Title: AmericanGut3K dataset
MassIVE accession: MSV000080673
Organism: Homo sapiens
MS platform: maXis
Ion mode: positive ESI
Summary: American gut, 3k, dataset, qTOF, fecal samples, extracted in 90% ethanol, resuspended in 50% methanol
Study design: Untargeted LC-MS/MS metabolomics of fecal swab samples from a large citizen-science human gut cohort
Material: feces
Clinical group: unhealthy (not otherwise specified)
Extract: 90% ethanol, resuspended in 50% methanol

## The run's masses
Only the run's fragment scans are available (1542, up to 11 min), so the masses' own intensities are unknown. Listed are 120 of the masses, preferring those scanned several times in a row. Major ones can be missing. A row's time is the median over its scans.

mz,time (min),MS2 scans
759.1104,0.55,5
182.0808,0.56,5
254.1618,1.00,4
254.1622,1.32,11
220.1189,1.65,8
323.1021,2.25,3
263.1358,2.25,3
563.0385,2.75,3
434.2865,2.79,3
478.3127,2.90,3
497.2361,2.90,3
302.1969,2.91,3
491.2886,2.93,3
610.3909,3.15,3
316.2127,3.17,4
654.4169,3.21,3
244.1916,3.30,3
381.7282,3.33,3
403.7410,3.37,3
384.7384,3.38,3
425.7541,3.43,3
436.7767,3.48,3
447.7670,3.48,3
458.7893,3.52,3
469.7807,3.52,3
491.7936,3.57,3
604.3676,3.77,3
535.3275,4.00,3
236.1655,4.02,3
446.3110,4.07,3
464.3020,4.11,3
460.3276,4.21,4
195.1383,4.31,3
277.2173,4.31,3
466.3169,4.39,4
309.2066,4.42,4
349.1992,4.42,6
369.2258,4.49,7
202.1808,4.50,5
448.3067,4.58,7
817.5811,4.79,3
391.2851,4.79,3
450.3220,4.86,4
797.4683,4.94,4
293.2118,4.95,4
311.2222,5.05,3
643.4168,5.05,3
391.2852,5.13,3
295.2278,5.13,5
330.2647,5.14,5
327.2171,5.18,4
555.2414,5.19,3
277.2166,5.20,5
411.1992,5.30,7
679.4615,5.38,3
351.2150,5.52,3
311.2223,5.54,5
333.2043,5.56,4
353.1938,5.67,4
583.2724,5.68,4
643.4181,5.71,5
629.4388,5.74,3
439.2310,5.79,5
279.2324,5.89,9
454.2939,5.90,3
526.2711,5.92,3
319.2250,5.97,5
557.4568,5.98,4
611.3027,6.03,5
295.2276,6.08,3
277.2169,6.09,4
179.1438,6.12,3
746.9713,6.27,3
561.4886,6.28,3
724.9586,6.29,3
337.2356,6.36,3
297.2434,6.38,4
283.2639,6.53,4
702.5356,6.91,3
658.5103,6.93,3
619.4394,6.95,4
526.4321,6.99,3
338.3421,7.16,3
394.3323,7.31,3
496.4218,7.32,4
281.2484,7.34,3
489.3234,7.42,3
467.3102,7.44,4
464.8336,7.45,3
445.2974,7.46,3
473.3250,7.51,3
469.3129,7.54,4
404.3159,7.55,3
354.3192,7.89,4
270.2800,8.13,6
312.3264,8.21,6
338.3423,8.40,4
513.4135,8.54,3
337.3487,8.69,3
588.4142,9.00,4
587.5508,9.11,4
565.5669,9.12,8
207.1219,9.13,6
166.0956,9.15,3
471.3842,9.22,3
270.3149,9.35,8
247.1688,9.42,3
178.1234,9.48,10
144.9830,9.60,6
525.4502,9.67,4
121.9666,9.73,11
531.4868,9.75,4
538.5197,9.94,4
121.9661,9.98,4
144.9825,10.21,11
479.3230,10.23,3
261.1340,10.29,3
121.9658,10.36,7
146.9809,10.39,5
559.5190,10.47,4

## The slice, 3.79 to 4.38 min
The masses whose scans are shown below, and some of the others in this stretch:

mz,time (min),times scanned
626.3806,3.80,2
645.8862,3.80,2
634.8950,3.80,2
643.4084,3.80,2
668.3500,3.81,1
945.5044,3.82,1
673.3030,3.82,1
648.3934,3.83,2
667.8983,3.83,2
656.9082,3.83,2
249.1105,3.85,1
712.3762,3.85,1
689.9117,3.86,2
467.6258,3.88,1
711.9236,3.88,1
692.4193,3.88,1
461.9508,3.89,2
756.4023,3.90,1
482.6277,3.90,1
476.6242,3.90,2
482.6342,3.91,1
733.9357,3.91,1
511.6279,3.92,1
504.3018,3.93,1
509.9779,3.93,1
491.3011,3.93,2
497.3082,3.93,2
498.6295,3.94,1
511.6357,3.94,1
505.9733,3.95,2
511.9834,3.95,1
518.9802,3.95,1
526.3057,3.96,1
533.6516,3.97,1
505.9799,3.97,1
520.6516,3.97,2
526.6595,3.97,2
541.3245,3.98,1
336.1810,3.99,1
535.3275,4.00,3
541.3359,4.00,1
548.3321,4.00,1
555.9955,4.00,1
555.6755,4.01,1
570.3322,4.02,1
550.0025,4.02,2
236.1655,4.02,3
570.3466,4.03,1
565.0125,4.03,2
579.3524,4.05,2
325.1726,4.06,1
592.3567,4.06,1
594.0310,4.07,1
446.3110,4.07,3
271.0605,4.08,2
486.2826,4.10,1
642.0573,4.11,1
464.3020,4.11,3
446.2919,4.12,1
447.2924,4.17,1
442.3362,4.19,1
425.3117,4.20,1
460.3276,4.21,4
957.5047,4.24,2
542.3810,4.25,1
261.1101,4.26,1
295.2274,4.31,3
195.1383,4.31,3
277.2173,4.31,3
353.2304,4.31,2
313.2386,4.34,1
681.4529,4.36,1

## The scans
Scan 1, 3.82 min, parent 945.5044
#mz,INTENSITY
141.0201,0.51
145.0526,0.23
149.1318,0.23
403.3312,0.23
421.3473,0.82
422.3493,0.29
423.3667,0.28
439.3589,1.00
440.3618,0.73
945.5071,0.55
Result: Best ion formula, uncertain: C47H77O19+. This scan alone may not settle the call.

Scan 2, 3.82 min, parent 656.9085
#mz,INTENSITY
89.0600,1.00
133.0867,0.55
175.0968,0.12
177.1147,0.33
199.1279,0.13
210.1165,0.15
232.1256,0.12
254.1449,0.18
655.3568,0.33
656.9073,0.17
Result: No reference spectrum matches. Formula: undetermined. By mass alone: 133.0867 C6H13O3+, 89.0600 C4H9O2+. Possible markers: 133.0867 (polyethylene glycol unit), 89.0600 (polyethylene glycol unit).

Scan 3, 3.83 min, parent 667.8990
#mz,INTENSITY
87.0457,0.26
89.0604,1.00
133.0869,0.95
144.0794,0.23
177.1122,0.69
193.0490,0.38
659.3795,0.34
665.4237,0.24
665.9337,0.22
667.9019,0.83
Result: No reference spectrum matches. Formula: undetermined. By mass alone: 133.0869 C6H13O3+, 89.0604 C4H9O2+. Possible markers: 133.0869 (polyethylene glycol unit), 89.0604 (polyethylene glycol unit).

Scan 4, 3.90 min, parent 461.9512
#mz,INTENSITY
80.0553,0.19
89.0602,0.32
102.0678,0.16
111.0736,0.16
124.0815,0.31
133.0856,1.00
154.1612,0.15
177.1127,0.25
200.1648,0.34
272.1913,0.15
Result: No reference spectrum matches. Formula: undetermined. By mass alone: 89.0602 C4H9O2+. Possible markers: 89.0602 (polyethylene glycol unit).

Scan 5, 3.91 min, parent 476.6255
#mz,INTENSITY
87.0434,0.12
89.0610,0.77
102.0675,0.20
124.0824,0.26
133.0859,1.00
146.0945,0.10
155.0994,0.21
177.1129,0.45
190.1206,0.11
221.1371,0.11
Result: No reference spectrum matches. Formula: undetermined. By mass alone: 87.0434 C4H7O2+.

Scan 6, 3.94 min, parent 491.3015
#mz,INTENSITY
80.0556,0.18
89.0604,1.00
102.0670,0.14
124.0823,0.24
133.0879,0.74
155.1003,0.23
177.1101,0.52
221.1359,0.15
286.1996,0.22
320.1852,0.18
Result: Best ion formula, uncertain: C28H43O7+. This scan alone may not settle the call. Much of the strong signal is not assigned to this ion.

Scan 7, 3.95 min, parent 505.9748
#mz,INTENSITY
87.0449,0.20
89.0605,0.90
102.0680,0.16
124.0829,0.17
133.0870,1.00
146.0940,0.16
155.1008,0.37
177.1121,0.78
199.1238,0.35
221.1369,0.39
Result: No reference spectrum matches. Formula: undetermined. By mass alone: 133.0870 C6H13O3+, 89.0605 C4H9O2+, 87.0449 C4H7O2+. Possible markers: 133.0870 (polyethylene glycol unit), 89.0605 (polyethylene glycol unit).

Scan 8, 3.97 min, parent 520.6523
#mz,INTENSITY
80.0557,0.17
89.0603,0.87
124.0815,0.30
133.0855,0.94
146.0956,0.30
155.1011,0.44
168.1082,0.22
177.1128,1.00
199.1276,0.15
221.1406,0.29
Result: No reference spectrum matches. Formula: undetermined. By mass alone: 89.0603 C4H9O2+. Possible markers: 89.0603 (polyethylene glycol unit).

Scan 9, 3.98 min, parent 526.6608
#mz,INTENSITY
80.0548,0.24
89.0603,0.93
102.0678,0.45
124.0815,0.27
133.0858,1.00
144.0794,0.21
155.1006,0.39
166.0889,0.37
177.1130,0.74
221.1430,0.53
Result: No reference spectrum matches. Formula: undetermined. By mass alone: 89.0603 C4H9O2+. Possible markers: 89.0603 (polyethylene glycol unit).

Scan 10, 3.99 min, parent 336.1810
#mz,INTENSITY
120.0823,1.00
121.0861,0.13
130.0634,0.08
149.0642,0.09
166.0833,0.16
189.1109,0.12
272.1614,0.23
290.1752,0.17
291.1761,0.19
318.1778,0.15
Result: C18H26NO5+; most likely C18H25NO5 as [M+H]+. No structure assigned.

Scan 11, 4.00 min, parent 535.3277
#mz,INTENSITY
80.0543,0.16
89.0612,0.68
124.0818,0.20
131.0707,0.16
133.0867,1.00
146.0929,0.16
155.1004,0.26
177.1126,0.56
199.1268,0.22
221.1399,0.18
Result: Best ion formula, uncertain: C30H47O8+. This scan alone may not settle the call. Confidence 0.80.
Assigned peaks: 131.0707 C6H11O3+

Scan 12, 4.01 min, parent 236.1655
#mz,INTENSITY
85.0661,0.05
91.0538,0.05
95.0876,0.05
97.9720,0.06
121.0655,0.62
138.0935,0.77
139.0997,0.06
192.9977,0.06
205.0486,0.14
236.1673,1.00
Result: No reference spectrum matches. Formula: undetermined. By mass alone: 121.0655 C8H9O+, 91.0538 C7H7+.

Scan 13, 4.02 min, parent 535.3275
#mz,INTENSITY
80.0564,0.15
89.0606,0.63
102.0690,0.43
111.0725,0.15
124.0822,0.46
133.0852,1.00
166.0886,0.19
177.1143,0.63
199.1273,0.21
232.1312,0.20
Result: Best ion formula, uncertain: C30H47O8+. This scan alone may not settle the call.

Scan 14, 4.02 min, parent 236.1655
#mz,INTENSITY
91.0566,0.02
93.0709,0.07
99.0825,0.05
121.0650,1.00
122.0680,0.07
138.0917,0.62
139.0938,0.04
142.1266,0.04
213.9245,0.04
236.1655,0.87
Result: C14H21NO2, [M+H]+, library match (level 2). SMILES c1(O)ccc(CCNC(=O)CCCCC)cc1 No standard was run, so an isomer is possible.
Assigned peaks: 93.0709 C7H9+ | 121.0650 C8H9O+ (piece *CCc1ccc(O)cc1) | 138.0917 C8H12NO+ loss of C6H10O | 236.1655 precursor

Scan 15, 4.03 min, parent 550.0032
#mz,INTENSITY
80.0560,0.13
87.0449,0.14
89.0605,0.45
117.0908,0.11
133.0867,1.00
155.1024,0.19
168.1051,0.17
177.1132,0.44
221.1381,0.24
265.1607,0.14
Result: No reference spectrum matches. Formula: undetermined. By mass alone: 133.0867 C6H13O3+, 89.0605 C4H9O2+, 87.0449 C4H7O2+. Possible markers: 133.0867 (polyethylene glycol unit), 89.0605 (polyethylene glycol unit).

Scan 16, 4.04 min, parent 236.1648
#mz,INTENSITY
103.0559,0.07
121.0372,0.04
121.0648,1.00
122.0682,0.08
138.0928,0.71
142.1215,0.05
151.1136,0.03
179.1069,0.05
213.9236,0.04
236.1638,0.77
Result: C14H21NO2, [M+H]+, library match (level 2). SMILES CCCCCC(=O)NCCc1ccc(O)cc1.
Assigned peaks: 121.0648 C8H9O+ (piece *CCc1ccc(O)cc1) | 236.1638 precursor

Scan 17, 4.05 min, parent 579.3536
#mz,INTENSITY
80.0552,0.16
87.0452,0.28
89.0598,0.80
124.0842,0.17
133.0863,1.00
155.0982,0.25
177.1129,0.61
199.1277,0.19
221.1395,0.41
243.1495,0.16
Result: Best ion formula, uncertain: C32H51O9+. This scan alone may not settle the call. Confidence 0.78.
Assigned peaks: 87.0452 C4H7O2+

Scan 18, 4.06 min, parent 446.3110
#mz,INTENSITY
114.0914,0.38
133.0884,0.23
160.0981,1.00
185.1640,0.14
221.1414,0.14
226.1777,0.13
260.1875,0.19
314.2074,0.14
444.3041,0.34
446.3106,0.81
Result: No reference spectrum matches. Formula: undetermined. By mass alone: 160.0981 C7H14NO3+.

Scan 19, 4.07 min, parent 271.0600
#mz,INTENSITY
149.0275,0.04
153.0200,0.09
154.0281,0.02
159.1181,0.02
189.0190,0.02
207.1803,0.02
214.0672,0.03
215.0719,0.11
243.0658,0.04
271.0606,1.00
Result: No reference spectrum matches. Formula: undetermined. Mass differences fit CO to 243.0658.

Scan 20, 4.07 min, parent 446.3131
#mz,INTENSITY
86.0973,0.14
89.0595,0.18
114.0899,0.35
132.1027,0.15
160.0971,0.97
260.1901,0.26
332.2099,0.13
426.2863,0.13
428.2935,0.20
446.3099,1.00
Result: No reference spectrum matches. Formula: undetermined. By mass alone: 132.1027 C6H14NO2+, 89.0595 C4H9O2+, 86.0973 C5H12N+. Possible markers: 89.0595 (polyethylene glycol unit).

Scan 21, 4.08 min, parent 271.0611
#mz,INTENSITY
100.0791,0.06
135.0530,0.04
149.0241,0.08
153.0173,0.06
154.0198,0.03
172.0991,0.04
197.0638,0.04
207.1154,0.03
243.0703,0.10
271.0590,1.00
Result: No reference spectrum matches. Formula: undetermined.

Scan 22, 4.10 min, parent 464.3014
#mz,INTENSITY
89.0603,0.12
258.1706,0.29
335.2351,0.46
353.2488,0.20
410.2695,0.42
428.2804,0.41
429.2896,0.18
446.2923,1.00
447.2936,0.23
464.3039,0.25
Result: C26H42NO6+; most likely C26H41NO6 as [M+H]+. No structure assigned. Confidence 0.91. Class: Steroids and steroid derivatives.
Ranked candidates for C26H41NO6 [M+H]+: 7-oxo-glycodeoxycholate, CC(CCC(=O)NCC(=O)O)C1CCC2C3C(=O)CC4CC(O)CCC4(C)C3CC(O)C12C 44% | something else 56%
Assigned peaks: 258.1706 C13H24NO4+ | 353.2488 C24H33O2+ | 410.2695 C26H36NO3+ loss of 3 H2O | 428.2804 C26H38NO4+ loss of 2 H2O | 429.2896 C26H39NO4+• | 446.2923 C26H40NO5+ loss of H2O | 464.3039 precursor

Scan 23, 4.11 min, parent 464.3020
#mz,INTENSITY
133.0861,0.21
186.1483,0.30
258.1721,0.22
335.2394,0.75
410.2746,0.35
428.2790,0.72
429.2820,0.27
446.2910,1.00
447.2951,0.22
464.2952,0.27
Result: C26H42NO6+; most likely C26H41NO6 as [M+H]+. No structure assigned. Confidence 0.77. Class: Steroids and steroid derivatives.
Ranked candidates for C26H41NO6 [M+H]+: 7-oxo-glycodeoxycholate, CC(CCC(=O)NCC(=O)O)C1CCC2C3C(=O)CC4CC(O)CCC4(C)C3CC(O)C12C 39% | something else 61%
Assigned peaks: 186.1483 C10H20NO2+ | 258.1721 C13H24NO4+ | 335.2394 C24H31O+ | 428.2790 C26H38NO4+ loss of 2 H2O | 446.2910 C26H40NO5+ loss of H2O

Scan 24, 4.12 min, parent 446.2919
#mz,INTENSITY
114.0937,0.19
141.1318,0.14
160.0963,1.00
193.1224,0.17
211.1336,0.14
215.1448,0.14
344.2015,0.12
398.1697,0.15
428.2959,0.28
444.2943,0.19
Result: C26H40NO5+; most likely C26H41NO6 as [M+H-H2O]+. No structure assigned. Confidence 0.72. Class: Steroids and steroid derivatives. This scan alone may not settle the call.
Ranked candidates for C26H41NO6 [M+H-H2O]+: 7-oxo-glycodeoxycholate, CC(CCC(=O)NCC(=O)O)C1CCC2C3C(=O)CC4CC(O)CCC4(C)C3CC(O)C12C 42% | something else 58%
Assigned peaks: 160.0963 C7H14NO3+ | 193.1224 C12H17O2+ | 211.1336 C12H19O3+ | 215.1448 C15H19O+ | 344.2015 C24H26NO+

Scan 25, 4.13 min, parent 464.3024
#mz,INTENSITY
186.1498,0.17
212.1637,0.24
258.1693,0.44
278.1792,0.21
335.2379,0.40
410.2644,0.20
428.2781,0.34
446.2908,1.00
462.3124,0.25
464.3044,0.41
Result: Best ion formula, uncertain: C26H42NO6+. Confidence 0.82. Class: Steroids and steroid derivatives.
Ranked candidates for C26H41NO6 [M+H]+: 7-oxo-glycodeoxycholate, CC(CCC(=O)NCC(=O)O)C1CCC2C3C(=O)CC4CC(O)CCC4(C)C3CC(O)C12C 39% | something else 61%
Assigned peaks: 186.1498 C10H20NO2+ | 212.1637 C12H22NO2+ | 258.1693 C13H24NO4+ | 335.2379 C24H31O+ | 410.2644 C23H38O6+• | 428.2781 C26H38NO4+ loss of 2 H2O | 446.2908 C26H40NO5+ loss of H2O | 464.3044 precursor

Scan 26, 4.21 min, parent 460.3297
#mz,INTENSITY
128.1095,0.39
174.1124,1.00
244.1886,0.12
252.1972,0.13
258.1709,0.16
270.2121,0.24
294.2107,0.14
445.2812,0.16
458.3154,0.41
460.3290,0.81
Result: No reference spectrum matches. Formula: undetermined.

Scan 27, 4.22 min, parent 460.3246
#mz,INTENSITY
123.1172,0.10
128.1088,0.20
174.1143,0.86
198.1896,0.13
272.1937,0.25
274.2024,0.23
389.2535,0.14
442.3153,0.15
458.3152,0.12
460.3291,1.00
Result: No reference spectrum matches. Formula: undetermined. Mass differences fit H2O to 442.3153. By mass alone: 123.1172 C9H15+.

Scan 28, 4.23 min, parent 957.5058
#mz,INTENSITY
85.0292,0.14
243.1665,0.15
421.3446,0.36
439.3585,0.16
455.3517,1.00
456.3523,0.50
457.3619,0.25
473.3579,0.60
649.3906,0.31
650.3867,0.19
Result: Best ion formula, uncertain: C48H77O19+. This scan alone may not settle the call.

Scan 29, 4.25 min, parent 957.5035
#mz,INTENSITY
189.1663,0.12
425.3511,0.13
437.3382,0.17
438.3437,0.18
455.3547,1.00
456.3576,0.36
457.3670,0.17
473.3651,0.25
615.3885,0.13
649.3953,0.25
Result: Best ion formula, uncertain: C48H77O19+. Confidence 0.78.
Ranked candidates for C48H76O19 [M+H]+: CC1OC(OC2C(OC3C(OC4CCC5(C)C(CCC6(C)C5C(=O)C=C5C7CC(C)(C)CC(O)C7(C)CCC56C)C4(C)CO)OC(C(=O)O)C(O)C3O)OC(CO)C(O)C2O)C(O)C(O)C1O 7% | CC1OC(OC2C(OC3C(OC4CCC5(C)C(CCC6(C)C5CC=C5C7CC(C)(C)CC(O)C7(C)C(=O)CC56CO)C4(C)C)OC(C(=O)O)C(O)C3O)OC(CO)C(O)C2O)C(O)C(O)C1O 4% | something else 89%
Assigned peaks: 455.3547 C30H47O3+ | 457.3670 C30H49O3+ | 473.3651 C30H49O4+ | 615.3885 C36H55O8+ | 649.3953 C36H57O10+

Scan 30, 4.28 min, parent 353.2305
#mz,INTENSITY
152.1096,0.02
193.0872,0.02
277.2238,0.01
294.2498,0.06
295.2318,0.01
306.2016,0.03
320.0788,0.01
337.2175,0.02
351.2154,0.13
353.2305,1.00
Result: Best ion formula, uncertain: C20H33O5+. This scan alone may not settle the call.

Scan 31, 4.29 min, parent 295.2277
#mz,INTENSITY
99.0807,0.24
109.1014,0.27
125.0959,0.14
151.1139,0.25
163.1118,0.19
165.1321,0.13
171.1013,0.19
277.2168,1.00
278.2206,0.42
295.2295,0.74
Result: Tentatively the lipid FA 18:3;O (C18H30O3, [M+H]+). Confidence 0.63.
Assigned peaks: 99.0807 C6H11O+ | 109.1014 C8H13+ | 125.0959 C8H13O+ | 163.1118 C11H15O+ | 171.1013 C9H15O3+ | 277.2168 C18H29O2+ loss of H2O | 295.2295 precursor

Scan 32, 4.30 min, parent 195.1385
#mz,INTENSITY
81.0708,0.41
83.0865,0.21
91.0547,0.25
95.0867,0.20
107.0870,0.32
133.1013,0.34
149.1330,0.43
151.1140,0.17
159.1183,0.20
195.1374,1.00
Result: Composition C12H19O2+; not identified further. Confidence 1.00.
Assigned peaks: 81.0708 C6H9+ | 83.0865 C6H11+ | 91.0547 C7H7+ | 95.0867 C7H11+ | 133.1013 C10H13+ loss of C2H6O2 | 149.1330 C11H17+ loss of CH2O2 | 195.1374 precursor

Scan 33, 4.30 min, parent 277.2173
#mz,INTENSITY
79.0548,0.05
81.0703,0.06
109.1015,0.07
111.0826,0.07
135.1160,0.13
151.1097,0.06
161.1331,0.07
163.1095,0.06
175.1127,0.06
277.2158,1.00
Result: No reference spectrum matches. Formula: undetermined. By mass alone: 161.1331 C12H17+, 109.1015 C8H13+, 81.0703 C6H9+, 79.0548 C6H7+.

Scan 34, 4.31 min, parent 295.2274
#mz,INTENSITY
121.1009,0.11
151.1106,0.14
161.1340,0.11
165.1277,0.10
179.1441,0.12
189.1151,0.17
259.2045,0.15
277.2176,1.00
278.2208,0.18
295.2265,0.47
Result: Composition C18H31O3+; not identified further. Confidence 1.00.
Assigned peaks: 121.1009 C9H13+ | 165.1277 C11H17O+ | 179.1441 C12H19O+ | 259.2045 C18H27O+ loss of 2 H2O | 277.2176 C18H29O2+ loss of H2O | 295.2265 precursor

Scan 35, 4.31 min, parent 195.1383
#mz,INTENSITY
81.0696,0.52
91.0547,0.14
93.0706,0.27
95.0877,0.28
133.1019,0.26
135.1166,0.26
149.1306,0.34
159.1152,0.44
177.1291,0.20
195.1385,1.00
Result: Composition C12H19O2+; not identified further.

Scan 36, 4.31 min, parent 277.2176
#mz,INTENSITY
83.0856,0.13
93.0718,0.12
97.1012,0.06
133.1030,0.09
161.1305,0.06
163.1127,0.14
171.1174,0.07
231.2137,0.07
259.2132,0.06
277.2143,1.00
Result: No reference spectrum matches. Formula: undetermined. By mass alone: 163.1127 C11H15O+, 97.1012 C7H13+, 83.0856 C6H11+.

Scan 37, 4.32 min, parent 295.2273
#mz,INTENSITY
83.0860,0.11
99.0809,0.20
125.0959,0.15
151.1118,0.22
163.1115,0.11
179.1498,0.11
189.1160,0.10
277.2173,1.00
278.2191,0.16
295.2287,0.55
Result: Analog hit: FA 18:2;O | [M+H]+ | delta -2.0157 | -H2. That gives C18H30O3 ([M+H]+). Treat the relationship as a lead only.
Assigned peaks: 83.0860 C6H11+ | 99.0809 C6H11O+ | 125.0959 C8H13O+ | 151.1118 C10H15O+ | 163.1115 C11H15O+ | 277.2173 C18H29O2+ loss of H2O | 295.2287 precursor

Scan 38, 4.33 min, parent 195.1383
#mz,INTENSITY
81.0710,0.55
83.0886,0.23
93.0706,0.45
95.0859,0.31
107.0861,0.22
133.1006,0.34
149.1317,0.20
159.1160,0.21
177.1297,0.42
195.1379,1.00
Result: Composition C12H19O2+; not identified further. This scan alone may not settle the call.

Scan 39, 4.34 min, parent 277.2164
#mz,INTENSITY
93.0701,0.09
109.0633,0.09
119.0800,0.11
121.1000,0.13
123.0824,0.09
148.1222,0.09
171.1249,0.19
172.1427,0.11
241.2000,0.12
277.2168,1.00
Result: Best ion formula, uncertain: C18H29O2+.

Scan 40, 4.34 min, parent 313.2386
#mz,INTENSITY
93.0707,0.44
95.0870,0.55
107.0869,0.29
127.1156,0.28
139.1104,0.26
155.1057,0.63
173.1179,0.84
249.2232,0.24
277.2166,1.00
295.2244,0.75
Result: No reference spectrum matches. Formula: undetermined. Mass differences fit 2 H2O to 277.2166, CH2O2 + H2O to 249.2232. By mass alone: 93.0707 C7H9+.

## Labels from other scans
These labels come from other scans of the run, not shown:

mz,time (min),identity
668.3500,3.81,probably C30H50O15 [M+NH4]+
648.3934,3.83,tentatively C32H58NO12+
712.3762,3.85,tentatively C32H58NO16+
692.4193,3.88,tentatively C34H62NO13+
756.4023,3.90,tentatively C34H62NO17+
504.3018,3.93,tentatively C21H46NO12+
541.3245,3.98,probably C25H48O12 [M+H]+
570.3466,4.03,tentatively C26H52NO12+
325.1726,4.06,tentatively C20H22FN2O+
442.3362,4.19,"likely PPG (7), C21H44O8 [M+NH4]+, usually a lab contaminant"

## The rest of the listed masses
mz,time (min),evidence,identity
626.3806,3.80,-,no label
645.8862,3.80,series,"probably a PEG-type polymer or detergent, one of a series 44.026 Da apart in neutral mass"
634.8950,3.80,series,"probably a PEG-type polymer or detergent, one of a series 44.026 Da apart in neutral mass"
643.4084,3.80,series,"probably a PEG-type polymer or detergent, one of a series 44.026 Da apart in neutral mass"
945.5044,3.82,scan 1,tentatively C47H77O19+
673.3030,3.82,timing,probably [M+Na]+ of the molecule that gives 668.3500 (C30H50O15)
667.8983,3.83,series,"probably a PEG-type polymer or detergent, one of a series 44.026 Da apart in neutral mass"
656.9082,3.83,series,"probably a PEG-type polymer or detergent, one of a series 44.026 Da apart in neutral mass"
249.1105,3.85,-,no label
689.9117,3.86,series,"probably a PEG-type polymer or detergent, one of a series 44.026 Da apart in neutral mass"
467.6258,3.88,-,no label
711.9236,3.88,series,"probably a PEG-type polymer or detergent, one of a series 44.026 Da apart in neutral mass"
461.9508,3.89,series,"probably a PEG-type polymer or detergent, one of a series 44.026 Da apart in neutral mass"
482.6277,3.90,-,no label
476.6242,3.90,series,"probably a PEG-type polymer or detergent, one of a series 44.026 Da apart in neutral mass"
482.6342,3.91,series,"probably a PEG-type polymer or detergent, one of a series 44.026 Da apart in neutral mass"
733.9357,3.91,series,"probably a PEG-type polymer or detergent, one of a series 44.026 Da apart in neutral mass"
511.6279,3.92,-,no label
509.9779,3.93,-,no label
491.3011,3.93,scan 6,"tentatively C28H43O7+ (the spectrum may be mixed), in a PEG-type series, so probably a contaminant"
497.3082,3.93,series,"probably a PEG-type polymer or detergent, one of a series 44.026 Da apart in neutral mass"
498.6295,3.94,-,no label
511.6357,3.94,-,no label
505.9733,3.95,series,"probably a PEG-type polymer or detergent, one of a series 44.026 Da apart in neutral mass"
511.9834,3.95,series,"probably a PEG-type polymer or detergent, one of a series 44.026 Da apart in neutral mass"
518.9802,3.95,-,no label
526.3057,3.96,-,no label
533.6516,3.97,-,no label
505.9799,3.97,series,"probably a PEG-type polymer or detergent, one of a series 44.026 Da apart in neutral mass"
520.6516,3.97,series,"probably a PEG-type polymer or detergent, one of a series 44.026 Da apart in neutral mass"
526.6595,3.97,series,"probably a PEG-type polymer or detergent, one of a series 44.026 Da apart in neutral mass"
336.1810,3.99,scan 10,probably C18H25NO5 [M+H]+
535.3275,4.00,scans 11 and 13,"tentatively C30H47O8+, in a PEG-type series, so probably a contaminant"
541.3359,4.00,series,"probably a PEG-type polymer or detergent, one of a series 44.026 Da apart in neutral mass"
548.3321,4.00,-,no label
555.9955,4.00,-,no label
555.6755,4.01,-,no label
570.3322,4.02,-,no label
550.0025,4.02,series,"probably a PEG-type polymer or detergent, one of a series 44.026 Da apart in neutral mass"
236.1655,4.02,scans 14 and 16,"putatively CCCCCC(=O)NCCc1ccc(O)cc1, C14H21NO2 [M+H]+"
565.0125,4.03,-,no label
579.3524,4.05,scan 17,tentatively C32H51O9+
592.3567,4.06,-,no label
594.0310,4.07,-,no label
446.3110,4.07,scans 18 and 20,no label
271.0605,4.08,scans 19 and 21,no label
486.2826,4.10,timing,probably [M+Na]+ of the molecule that gives 464.3020 (C26H41NO6)
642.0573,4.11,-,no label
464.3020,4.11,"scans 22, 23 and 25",probably C26H41NO6 [M+H]+
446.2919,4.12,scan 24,probably C26H41NO6 [M+H-H2O]+
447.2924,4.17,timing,"probably [M+Na]+ of the molecule that gives 442.3362 (likely PPG (7)), usually a lab contaminant"
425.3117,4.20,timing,"probably [M+H]+ of the molecule that gives 442.3362 (likely PPG (7)), usually a lab contaminant"
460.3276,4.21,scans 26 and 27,no label
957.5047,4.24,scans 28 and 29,tentatively C48H77O19+
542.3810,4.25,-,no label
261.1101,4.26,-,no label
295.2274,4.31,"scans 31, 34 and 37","tentatively FA 18:3;O, C18H30O3 [M+H]+"
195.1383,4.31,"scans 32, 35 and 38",C12H19O2+
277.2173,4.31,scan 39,tentatively C18H29O2+
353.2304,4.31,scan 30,tentatively C20H33O5+
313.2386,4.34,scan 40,no label
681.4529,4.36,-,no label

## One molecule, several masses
- At 3.81 min, 2 masses probably come from one molecule, C30H50O15: 668.3500 [M+NH4]+ and 673.3030 [M+Na]+.
- At 4.11 min, 2 masses probably come from one molecule, C26H41NO6: 464.3020 [M+H]+ and 486.2826 [M+Na]+.
- At 4.19 min, 3 masses probably come from one molecule, likely PPG (7) (C21H44O8), usually a lab contaminant: 442.3362 [M+NH4]+, 425.3117 [M+H]+ and 447.2924 [M+Na]+.